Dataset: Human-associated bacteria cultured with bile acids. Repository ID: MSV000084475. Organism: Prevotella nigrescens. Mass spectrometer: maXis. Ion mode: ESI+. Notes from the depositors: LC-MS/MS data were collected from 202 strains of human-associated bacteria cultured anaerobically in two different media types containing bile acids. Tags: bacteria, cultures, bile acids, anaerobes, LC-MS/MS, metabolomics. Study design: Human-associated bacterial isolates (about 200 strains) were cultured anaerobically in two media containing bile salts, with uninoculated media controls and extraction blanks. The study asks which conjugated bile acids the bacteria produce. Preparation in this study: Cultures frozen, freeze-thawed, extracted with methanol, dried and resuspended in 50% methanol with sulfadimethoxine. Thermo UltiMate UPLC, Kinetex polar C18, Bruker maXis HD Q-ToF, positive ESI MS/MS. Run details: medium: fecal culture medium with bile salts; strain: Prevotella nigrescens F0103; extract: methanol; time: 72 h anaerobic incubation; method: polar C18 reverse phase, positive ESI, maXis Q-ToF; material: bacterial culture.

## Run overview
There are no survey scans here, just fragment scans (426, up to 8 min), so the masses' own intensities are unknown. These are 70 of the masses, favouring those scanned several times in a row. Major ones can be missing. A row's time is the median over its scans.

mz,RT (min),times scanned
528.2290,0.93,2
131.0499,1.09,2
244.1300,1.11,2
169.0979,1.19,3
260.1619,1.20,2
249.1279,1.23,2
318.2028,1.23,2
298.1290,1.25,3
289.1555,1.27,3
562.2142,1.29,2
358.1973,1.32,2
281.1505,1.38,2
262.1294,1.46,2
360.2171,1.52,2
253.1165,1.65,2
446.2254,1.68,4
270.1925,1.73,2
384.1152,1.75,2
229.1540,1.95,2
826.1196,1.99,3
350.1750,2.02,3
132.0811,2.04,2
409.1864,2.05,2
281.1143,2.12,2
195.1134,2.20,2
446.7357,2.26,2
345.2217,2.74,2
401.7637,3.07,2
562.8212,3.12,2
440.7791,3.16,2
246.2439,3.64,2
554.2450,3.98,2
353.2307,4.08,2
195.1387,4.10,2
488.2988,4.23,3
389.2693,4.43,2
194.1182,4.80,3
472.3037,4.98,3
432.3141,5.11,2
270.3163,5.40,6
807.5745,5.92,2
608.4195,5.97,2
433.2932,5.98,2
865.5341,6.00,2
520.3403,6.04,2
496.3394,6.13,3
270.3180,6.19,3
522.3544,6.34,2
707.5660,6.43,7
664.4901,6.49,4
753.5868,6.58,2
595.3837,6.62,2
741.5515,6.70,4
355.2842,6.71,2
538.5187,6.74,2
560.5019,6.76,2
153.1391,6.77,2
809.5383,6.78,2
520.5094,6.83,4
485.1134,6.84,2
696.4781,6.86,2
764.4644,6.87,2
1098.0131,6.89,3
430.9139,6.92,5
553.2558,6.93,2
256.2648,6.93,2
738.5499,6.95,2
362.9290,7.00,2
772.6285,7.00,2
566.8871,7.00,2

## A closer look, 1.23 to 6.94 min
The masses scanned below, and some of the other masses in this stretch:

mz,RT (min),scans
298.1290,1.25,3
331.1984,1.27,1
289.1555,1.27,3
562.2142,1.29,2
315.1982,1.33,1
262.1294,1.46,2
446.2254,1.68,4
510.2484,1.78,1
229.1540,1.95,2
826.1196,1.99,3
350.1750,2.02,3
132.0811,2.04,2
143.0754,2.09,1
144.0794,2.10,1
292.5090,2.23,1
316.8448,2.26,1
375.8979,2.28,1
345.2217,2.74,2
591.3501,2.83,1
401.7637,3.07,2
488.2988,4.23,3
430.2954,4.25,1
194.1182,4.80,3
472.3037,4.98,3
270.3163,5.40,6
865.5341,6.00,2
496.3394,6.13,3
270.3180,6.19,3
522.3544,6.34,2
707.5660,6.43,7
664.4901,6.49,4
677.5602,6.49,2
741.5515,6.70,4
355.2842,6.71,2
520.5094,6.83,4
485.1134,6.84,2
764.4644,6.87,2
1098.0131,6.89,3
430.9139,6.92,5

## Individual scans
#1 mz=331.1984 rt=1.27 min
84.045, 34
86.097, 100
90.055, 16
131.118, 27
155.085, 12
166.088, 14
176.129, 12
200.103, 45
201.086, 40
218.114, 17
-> Likely formula C14H26N4O5 ([M+H]+, ion C14H27N4O5+). (p = 0.91).
Peak formulas, by exact mass: 84.045: C4H6NO+; 86.097: C5H12N+; 90.055: C3H8NO2+; 131.118: C6H15N2O+; 155.085: C12H11+; 166.088: C9H12NO2+ loss of C5H15N3O3; 176.129: C8H18NO3+ loss of C6H9N3O2; 200.103: C8H14N3O3+ loss of C6H13NO2; 218.114: C8H16N3O4+ loss of C6H11NO
Candidates for C14H26N4O5 [M+H]+, with the chance of each: Leu-Gln-Ala, CC(C)CC(N)C(=O)NC(CCC(N)=O)C(=O)NC(C)C(=O)O (15%); Ile-Gln-Ala, CCC(C)C(N)C(=O)NC(CCC(N)=O)C(=O)NC(C)C(=O)O (13%); none of these (72%)

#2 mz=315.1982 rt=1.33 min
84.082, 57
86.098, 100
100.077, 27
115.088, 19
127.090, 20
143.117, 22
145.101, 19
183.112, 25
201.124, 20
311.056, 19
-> Small ions: 115.088 C5H11N2O+, 86.098 C5H12N+, 84.082 C5H10N+. Often a marker: 86.098 (leucine or isoleucine immonium), 84.082 (lysine or pipecolate immonium); isomers are possible.

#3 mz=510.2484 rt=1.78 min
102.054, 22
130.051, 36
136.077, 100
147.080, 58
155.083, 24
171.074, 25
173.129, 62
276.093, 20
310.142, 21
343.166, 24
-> Small ions: 130.051 C5H8NO3+.

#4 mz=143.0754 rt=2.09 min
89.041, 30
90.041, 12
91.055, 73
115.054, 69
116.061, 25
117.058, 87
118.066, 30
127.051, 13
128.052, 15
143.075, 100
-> No confident match or formula.

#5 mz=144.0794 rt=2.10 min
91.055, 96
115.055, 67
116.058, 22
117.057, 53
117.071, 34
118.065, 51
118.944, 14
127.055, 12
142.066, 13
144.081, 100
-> The ion is C10H10N+. (p = 0.91).
Peak formulas, by exact mass: 91.055: C7H7+ loss of C3H3N; 115.055: C9H7+ loss of CH3N; 117.071: C9H9+ loss of HCN; 118.065: C8H8N+ loss of C2H2; 127.055: C10H7+ loss of NH3; 144.081: C10H10N+ precursor

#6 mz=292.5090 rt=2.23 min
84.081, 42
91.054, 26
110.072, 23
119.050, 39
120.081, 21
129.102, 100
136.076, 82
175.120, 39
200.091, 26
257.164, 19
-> Small ions: 84.081 C5H10N+. Often a marker: 84.081 (lysine or pipecolate immonium); isomers are possible.

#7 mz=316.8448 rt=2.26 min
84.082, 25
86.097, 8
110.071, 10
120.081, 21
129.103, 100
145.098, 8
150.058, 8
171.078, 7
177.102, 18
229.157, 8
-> Small ions: 86.097 C5H12N+, 84.082 C5H10N+. Often a marker: 84.082 (lysine or pipecolate immonium); isomers are possible.

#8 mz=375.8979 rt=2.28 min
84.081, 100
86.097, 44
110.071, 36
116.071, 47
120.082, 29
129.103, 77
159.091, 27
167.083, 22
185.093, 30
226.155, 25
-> Small ions: 120.082 C8H10N+, 116.071 C5H10NO2+, 86.097 C5H12N+, 84.081 C5H10N+. Often a marker: 120.082 (phenylalanine immonium), 86.097 (leucine or isoleucine immonium), 84.081 (lysine or pipecolate immonium); isomers are possible.

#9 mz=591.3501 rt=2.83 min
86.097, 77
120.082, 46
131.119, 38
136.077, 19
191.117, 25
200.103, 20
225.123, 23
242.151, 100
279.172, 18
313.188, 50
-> Likely formula C29H46N6O7 ([M+H]+, ion C29H47N6O7+). (p = 0.96). Likely class: Polypeptides.
Peak formulas, by exact mass: 86.097: C5H12N+; 120.082: C8H10N+; 131.119: C6H15N2O+; 136.077: C8H10NO+; 200.103: C8H14N3O3+; 242.151: C11H20N3O3+; 279.172: C15H23N2O3+; 313.188: C14H25N4O4+

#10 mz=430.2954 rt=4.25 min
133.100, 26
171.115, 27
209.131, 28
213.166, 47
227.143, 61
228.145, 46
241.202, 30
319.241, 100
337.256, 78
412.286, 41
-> The ion is C26H40NO4+. (p = 0.99).
Peak formulas, by exact mass: 213.166: C16H21+; 227.143: C16H19O+; 319.241: C24H31+; 337.256: C24H33O+ loss of C2H7NO3; 412.286: C26H38NO3+ loss of H2O

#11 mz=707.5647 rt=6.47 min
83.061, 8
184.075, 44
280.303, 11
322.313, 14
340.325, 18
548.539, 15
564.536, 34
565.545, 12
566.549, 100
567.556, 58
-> The ion is C38H80N2O7P+. (p = 0.96). Likely class: Organic phosphoric acids and derivatives.
Peak formulas, by exact mass: 83.061: C4H7N2+; 184.075: C5H15NO4P+; 280.303: C19H38N+; 322.313: C21H40NO+; 340.325: C21H42NO2+; 564.536: C36H70NO3+

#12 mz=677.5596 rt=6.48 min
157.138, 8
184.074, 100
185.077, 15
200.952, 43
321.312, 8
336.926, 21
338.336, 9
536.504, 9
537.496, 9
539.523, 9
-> Level 3: SM 32:0;O2 | C37H77N2O6P | [M+H]+.
Peak formulas, by exact mass: 184.074: C5H15NO4P+; 536.504: C34H66NO3+

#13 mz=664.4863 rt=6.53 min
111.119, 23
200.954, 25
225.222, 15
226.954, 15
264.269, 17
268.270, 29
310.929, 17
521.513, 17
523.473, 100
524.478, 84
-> Likely formula C35H70NO8P ([M+H]+, ion C35H71NO8P+). This scan alone may not settle the call. (p = 0.71).
Peak formulas, by exact mass: 111.119: C8H15+; 225.222: C15H29O+; 264.269: C18H34N+; 523.473: C33H63O4+ loss of C2H8NO4P

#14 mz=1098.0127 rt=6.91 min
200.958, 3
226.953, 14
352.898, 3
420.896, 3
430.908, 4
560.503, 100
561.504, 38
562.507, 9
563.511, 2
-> The ion is C68H134N2NaO6+. This ion alone may not settle the call. Much of the strong signal is not assigned to this ion.

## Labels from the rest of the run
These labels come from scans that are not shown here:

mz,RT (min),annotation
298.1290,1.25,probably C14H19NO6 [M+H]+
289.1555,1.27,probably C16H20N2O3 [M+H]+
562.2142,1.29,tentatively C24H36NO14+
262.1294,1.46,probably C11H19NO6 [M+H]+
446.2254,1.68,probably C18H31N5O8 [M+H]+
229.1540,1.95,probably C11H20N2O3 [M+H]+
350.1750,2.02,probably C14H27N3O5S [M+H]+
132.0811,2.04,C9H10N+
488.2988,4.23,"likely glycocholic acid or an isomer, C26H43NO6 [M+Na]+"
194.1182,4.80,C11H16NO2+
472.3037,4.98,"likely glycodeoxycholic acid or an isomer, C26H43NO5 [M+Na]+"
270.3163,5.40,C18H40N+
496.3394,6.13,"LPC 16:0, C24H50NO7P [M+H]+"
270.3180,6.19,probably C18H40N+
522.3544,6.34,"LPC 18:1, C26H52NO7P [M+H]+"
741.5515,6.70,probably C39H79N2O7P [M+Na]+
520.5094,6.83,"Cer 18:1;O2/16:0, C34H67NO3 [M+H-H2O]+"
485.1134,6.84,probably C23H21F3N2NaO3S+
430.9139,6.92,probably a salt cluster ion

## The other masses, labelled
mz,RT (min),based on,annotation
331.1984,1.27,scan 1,probably C14H26N4O5 [M+H]+
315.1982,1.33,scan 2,unknown
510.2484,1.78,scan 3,unknown
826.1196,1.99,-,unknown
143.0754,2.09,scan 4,unknown
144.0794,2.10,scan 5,C10H10N+
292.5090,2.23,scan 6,unknown
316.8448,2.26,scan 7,unknown
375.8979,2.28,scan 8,unknown
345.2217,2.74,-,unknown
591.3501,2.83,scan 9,probably C29H46N6O7 [M+H]+
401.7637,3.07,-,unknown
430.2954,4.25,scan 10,C26H40NO4+
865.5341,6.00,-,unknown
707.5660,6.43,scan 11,C38H80N2O7P+
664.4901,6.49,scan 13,probably C35H70NO8P [M+H]+
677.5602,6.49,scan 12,"SM 32:0;O2, C37H77N2O6P [M+H]+"
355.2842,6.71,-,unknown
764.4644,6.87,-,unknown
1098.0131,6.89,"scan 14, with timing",probably [2M+Na]+ of the molecule that gives 520.5094 (Cer 18:1;O2/16:0)

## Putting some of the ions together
- At 6.83 min, 2 masses probably come from one molecule, Cer 18:1;O2/16:0 (C34H67NO3): 520.5094 [M+H-H2O]+ and 1098.0131 [2M+Na]+.